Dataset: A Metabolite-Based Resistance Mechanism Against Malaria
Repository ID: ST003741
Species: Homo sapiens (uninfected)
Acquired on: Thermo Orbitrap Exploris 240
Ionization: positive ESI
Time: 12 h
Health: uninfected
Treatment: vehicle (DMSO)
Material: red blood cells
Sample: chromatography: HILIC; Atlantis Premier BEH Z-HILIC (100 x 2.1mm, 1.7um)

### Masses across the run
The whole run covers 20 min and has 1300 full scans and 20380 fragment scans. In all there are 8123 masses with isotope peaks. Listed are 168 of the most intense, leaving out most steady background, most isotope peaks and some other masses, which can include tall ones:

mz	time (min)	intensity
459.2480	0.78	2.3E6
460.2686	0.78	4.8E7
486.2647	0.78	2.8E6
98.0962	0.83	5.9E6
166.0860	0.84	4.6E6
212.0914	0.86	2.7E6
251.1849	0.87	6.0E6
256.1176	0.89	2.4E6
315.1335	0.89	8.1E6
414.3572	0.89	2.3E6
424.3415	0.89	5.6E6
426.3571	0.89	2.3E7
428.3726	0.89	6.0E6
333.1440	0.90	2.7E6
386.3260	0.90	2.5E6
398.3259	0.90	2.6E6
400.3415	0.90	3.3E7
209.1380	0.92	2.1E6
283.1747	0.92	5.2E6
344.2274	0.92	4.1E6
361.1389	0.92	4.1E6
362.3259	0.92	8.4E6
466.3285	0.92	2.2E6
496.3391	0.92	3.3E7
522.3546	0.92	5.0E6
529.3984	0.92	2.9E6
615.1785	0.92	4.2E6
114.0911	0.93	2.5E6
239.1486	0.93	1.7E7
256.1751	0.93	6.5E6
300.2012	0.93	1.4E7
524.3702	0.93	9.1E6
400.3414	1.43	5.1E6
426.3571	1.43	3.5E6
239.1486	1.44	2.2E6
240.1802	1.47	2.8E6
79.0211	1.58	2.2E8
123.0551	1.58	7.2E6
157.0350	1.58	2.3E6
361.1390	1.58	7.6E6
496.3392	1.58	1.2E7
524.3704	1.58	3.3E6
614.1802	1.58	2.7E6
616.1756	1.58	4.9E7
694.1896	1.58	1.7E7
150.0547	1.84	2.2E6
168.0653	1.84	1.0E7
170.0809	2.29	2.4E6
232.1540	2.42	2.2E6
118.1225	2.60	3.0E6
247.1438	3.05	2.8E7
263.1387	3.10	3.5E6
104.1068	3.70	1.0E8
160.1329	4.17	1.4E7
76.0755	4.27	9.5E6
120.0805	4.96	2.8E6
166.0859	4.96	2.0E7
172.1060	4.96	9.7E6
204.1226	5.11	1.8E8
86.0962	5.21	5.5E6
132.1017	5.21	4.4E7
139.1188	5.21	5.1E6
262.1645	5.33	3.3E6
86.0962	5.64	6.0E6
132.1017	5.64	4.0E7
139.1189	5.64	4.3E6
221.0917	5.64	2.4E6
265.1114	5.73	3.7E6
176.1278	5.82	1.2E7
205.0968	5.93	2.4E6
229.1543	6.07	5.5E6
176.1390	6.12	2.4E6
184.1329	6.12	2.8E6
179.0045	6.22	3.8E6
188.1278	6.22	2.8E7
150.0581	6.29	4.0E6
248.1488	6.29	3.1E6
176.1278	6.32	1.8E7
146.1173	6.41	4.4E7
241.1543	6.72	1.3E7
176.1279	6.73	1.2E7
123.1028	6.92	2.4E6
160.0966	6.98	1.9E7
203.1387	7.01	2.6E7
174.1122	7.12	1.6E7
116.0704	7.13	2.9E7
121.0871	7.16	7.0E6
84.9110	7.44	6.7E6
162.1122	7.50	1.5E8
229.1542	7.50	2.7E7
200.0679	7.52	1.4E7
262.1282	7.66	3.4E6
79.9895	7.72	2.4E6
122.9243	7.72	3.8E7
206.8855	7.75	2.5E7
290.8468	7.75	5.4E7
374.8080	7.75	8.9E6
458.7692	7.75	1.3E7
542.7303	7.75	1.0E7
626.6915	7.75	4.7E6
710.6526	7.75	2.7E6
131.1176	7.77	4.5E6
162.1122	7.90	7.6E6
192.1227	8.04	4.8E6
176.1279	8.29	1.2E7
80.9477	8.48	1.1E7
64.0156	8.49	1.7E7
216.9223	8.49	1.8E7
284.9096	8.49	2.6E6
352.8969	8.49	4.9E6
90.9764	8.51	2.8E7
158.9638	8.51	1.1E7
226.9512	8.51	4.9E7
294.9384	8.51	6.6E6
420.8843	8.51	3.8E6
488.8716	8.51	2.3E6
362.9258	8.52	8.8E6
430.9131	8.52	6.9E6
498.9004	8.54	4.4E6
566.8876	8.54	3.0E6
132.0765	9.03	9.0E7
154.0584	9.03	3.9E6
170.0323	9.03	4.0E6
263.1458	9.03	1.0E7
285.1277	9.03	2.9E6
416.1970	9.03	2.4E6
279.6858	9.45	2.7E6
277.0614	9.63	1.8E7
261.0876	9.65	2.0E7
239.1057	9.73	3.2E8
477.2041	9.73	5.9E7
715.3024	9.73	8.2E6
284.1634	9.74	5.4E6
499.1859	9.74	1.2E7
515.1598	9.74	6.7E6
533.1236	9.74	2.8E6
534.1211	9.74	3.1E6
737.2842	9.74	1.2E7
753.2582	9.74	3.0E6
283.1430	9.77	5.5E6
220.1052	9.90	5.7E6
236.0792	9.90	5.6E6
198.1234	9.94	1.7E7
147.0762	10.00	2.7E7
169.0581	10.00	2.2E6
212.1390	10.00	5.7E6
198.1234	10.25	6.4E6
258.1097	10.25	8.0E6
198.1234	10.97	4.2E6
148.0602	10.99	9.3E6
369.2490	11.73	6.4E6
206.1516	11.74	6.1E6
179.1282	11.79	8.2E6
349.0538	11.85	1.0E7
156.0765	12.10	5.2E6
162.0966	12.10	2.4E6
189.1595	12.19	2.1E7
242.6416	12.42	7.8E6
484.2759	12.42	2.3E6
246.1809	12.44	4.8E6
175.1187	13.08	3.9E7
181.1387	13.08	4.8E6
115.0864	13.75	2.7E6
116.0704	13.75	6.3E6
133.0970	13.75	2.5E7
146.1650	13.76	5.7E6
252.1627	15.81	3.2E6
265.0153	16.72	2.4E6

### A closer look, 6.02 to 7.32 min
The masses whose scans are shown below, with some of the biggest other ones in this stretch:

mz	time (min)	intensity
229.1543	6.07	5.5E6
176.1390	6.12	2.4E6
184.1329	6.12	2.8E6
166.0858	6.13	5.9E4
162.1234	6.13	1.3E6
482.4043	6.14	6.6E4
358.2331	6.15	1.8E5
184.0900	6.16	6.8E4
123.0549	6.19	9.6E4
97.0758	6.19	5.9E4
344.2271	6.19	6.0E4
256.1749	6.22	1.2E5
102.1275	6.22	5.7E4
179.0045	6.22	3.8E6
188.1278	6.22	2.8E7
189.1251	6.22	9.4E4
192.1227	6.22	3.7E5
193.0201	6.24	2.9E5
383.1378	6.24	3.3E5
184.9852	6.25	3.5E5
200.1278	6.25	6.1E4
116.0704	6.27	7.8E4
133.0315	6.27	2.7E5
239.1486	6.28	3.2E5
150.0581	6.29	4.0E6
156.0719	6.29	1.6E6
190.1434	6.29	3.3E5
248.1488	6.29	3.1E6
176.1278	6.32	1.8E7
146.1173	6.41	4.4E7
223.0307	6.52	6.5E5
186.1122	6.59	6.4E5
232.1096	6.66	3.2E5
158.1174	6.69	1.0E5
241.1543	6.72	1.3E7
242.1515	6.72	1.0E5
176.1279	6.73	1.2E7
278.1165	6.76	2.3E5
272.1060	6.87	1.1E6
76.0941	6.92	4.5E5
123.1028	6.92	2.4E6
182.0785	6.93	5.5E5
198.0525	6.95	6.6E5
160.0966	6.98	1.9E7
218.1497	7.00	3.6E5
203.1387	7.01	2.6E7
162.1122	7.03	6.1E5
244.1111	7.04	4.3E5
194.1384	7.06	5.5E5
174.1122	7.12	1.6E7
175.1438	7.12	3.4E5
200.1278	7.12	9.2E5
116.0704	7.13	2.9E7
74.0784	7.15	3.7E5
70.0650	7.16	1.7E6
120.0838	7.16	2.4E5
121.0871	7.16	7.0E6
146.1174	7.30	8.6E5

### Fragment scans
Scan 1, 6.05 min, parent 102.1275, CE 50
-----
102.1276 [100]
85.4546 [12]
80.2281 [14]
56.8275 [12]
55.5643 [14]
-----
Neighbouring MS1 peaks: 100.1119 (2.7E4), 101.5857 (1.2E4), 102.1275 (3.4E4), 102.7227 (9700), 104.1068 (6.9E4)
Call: The ion is C6H16N+. A better scan would help confirm this.

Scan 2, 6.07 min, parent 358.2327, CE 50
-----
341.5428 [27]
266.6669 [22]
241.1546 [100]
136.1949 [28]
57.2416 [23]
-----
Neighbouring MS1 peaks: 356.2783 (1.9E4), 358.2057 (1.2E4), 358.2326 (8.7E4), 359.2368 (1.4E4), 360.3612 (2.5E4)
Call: Tentative composition C17H32N3O5+. A better scan would help confirm this. Confidence 0.87.
Fragment ions:
  m/z 241.1546 C12H21N2O3+

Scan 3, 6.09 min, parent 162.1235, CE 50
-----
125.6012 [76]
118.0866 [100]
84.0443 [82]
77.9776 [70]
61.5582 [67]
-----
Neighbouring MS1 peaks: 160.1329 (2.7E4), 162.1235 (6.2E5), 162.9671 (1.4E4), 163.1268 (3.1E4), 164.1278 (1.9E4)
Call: Tentative composition C6H16N3O2+. Some main peaks are unassigned, so the spectrum may be mixed.

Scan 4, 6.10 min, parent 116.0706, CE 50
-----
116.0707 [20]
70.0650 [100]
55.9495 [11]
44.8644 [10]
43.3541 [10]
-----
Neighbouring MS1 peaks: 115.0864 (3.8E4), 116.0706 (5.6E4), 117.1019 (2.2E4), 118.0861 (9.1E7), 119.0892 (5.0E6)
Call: Likely Proline, O=C(O)C1CCCN1 (C5H9NO2, [M+H]+). A better scan would help confirm this. Confidence 0.89.
Fragment ions:
  m/z 116.0707 precursor
  m/z 70.0650 C4H8N+ pyrrolinium (proline/pyrrolidine immonium)
Ranked candidates for C5H9NO2 [M+H]+:
  Proline, O=C(O)C1CCCN1 0.89
  other 0.11

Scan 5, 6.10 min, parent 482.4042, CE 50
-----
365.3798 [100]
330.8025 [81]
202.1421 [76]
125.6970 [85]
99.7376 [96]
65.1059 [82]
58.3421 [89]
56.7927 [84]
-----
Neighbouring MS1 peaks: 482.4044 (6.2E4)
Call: Tentative composition C25H56NO7+. A better scan would help confirm this. Some main peaks are unassigned, so the spectrum may be mixed.

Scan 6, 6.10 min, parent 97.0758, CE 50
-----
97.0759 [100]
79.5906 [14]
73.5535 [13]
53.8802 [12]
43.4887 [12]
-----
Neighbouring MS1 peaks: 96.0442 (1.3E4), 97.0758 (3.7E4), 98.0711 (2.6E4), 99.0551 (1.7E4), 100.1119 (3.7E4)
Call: The ion is C5H9N2+. A better scan would help confirm this.

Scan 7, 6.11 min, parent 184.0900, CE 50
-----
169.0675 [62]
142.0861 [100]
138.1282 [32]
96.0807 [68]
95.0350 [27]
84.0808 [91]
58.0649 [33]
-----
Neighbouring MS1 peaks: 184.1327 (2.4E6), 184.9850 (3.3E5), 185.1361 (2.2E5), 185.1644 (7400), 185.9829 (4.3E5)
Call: The ion is C8H14N3S+. A better scan would help confirm this. Confidence 0.90. The spectrum may be mixed.
Fragment ions:
  m/z 169.0675 C7H11N3S+•
  m/z 96.0807 C6H10N+
  m/z 84.0808 C5H10N+
  m/z 58.0649 C3H8N+

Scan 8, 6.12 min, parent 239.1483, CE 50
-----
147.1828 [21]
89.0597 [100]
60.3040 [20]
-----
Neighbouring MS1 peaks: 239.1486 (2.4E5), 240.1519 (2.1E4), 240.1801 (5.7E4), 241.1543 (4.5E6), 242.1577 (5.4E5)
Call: Likely formula C10H22O6 ([M+H]+, ion C10H23O6+). A better scan would help confirm this. Confidence 0.73.
Fragment ions:
  m/z 89.0597 C4H9O2+
Ranked candidates for C10H22O6 [M+H]+:
  pentaethylene glycol, OCCOCCOCCOCCOCCO 0.42
  other 0.58

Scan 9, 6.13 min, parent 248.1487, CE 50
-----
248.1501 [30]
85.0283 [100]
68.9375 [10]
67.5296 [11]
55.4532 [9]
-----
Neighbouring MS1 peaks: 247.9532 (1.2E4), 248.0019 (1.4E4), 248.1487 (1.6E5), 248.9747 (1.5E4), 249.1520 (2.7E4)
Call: The ion is C11H22NO5+. A better scan would help confirm this. Confidence 0.97.
Fragment ions:
  m/z 248.1501 precursor
  m/z 85.0283 C4H5O2+

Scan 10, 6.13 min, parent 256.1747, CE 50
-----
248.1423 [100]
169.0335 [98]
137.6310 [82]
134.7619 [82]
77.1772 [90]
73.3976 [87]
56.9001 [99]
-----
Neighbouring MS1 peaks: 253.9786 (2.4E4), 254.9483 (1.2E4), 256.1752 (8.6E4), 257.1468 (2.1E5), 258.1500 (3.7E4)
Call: Tentative composition C10H26NO6+. This ion alone may not settle the call. Some main peaks are unassigned, so the spectrum may be mixed.

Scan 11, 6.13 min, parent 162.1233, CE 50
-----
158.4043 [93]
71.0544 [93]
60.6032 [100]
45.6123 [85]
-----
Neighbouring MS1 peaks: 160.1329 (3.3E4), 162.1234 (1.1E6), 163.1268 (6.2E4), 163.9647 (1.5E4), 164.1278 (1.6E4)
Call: The ion is C6H16N3O2+. A better scan would help confirm this. Some main peaks are unassigned, so the spectrum may be mixed.

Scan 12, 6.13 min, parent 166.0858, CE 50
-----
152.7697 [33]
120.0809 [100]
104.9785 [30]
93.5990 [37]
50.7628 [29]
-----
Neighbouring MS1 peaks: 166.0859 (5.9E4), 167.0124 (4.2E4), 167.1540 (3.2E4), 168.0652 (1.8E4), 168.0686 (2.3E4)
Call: The ion is C9H12NO2+. A better scan would help confirm this. Some main peaks are unassigned, so the spectrum may be mixed.

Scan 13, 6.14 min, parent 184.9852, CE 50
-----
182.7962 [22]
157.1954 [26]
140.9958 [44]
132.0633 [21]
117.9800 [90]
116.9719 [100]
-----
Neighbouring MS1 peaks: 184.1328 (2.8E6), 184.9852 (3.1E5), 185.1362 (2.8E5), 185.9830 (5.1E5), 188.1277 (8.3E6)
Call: Likely inorganic or metal-containing ion. A better scan would help confirm this. Confidence 0.78.

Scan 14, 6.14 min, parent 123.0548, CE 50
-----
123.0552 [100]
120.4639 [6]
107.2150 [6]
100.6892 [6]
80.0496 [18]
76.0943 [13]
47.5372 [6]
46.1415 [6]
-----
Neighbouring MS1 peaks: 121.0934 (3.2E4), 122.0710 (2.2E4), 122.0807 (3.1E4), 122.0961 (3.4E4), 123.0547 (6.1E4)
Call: The ion is C6H7N2O+. A better scan would help confirm this.

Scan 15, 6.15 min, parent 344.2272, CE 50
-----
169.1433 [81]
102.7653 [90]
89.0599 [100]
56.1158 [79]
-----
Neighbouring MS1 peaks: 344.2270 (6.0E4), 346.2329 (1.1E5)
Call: Tentative composition C14H34NO8+. A better scan would help confirm this. Some main peaks are unassigned, so the spectrum may be mixed.

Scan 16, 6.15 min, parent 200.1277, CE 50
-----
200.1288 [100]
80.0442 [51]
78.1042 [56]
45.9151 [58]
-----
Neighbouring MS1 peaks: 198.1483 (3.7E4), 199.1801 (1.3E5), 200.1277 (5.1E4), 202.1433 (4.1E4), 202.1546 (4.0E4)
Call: Tentative composition C10H18NO3+. Some main peaks are unassigned, so the spectrum may be mixed.

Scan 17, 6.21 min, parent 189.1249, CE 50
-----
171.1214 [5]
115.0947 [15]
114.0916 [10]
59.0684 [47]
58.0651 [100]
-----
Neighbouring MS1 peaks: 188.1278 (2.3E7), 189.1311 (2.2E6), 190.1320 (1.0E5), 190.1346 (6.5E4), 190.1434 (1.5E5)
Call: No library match. No formula scored well. The spectrum may be mixed.

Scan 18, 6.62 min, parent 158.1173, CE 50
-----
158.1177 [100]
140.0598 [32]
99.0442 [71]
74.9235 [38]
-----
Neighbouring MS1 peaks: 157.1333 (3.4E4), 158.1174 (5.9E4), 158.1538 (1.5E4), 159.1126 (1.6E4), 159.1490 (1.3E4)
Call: The ion is C8H16NO2+. Confidence 0.96.
Fragment ions:
  m/z 158.1177 precursor
  m/z 99.0442 C5H7O2+

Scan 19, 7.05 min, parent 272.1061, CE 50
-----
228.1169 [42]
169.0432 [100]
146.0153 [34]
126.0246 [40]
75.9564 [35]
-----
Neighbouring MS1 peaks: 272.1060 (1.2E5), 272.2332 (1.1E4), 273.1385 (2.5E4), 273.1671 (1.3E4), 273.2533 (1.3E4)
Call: The ion is C11H18N3O3S+. A better scan would help confirm this. Confidence 0.98.
Fragment ions:
  m/z 228.1169 C10H18N3OS+
  m/z 169.0432 C7H9N2OS+
  m/z 126.0246 C5H6N2S+•

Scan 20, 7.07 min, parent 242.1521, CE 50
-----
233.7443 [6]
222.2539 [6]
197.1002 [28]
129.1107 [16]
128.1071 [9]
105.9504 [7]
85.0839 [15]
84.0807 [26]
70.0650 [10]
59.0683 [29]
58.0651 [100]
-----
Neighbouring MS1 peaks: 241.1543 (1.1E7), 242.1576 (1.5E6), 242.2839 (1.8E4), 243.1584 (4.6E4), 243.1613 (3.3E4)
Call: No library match. No formula scored well. The spectrum may be mixed.

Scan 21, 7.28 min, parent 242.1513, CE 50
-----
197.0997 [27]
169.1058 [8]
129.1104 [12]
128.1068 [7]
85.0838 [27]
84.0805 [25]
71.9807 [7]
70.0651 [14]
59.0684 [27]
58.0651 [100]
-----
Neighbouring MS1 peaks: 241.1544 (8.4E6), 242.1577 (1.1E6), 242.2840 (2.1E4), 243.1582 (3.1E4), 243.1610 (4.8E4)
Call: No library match. No formula scored well. The spectrum may be mixed.

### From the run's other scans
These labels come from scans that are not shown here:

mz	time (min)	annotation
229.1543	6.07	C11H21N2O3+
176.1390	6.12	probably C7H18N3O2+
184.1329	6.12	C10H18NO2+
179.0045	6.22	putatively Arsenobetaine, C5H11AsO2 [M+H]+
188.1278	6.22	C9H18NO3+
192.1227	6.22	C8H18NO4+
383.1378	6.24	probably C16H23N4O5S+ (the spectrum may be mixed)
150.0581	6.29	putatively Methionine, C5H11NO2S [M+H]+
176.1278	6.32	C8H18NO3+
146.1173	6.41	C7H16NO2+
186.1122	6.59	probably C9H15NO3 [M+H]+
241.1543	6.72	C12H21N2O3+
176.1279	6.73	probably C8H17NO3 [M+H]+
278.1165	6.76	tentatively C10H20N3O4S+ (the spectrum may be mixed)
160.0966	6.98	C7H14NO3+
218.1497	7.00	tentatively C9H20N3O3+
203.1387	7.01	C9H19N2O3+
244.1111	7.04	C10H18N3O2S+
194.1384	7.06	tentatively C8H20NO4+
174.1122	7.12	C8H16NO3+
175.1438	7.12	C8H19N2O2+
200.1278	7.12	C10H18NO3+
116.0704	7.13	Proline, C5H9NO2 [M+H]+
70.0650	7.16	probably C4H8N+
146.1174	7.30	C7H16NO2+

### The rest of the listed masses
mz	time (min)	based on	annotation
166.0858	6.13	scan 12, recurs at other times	probably C9H12NO2+ (the spectrum may be mixed) (perhaps background, or a peak's tail)
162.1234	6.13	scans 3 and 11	tentatively C6H16N3O2+ (the spectrum may be mixed)
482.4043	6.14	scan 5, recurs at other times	tentatively C25H56NO7+ (the spectrum may be mixed) (perhaps background, or a peak's tail)
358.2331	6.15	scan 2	tentatively C17H32N3O5+
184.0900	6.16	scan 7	probably C8H14N3S+ (the spectrum may be mixed)
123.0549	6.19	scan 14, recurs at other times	probably C6H7N2O+ (perhaps background, or a peak's tail)
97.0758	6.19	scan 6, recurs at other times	probably C5H9N2+ (perhaps background, or a peak's tail)
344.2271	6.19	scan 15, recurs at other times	tentatively C14H34NO8+ (the spectrum may be mixed) (perhaps background, or a peak's tail)
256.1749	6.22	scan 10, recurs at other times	tentatively C10H26NO6+ (the spectrum may be mixed) (perhaps background, or a peak's tail)
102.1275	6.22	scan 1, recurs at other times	probably C6H16N+ (perhaps background, or a peak's tail)
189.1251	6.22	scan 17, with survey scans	probably an isotope peak of 188.1278
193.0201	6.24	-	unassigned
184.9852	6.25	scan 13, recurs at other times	probably an inorganic or metal-containing ion (perhaps background, or a peak's tail)
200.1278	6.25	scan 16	tentatively C10H18NO3+ (the spectrum may be mixed)
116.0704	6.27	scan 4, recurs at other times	likely Proline, C5H9NO2 [M+H]+ (perhaps background, or a peak's tail)
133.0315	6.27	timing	probably [M+H-NH3]+ of the molecule that gives 150.0581 (putatively Methionine)
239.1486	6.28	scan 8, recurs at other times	probably C10H22O6 [M+H]+ (perhaps background, or a peak's tail)
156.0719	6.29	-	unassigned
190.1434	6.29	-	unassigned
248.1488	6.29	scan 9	probably C11H22NO5+
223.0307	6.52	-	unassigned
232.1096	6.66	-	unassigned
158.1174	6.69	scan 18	C8H16NO2+
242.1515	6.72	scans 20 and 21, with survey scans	probably an isotope peak of 241.1543
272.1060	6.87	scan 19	probably C11H18N3O3S+
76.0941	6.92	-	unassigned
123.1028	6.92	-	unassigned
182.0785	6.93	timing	probably [M+Na]+ of the molecule that gives 160.0966 (C7H13NO3)
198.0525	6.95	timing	probably [M+K]+ of the molecule that gives 160.0966 (C7H13NO3)
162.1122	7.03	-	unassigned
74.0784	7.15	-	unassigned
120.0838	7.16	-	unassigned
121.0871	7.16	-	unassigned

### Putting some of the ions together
- At 6.29 min, 2 masses probably come from one molecule, putatively Methionine (C5H11NO2S): 150.0581 [M+H]+ and 133.0315 [M+H-NH3]+.
- At 6.98 min, 3 masses probably come from one molecule, C7H13NO3: 160.0966 [M+H]+, 182.0785 [M+Na]+ and 198.0525 [M+K]+.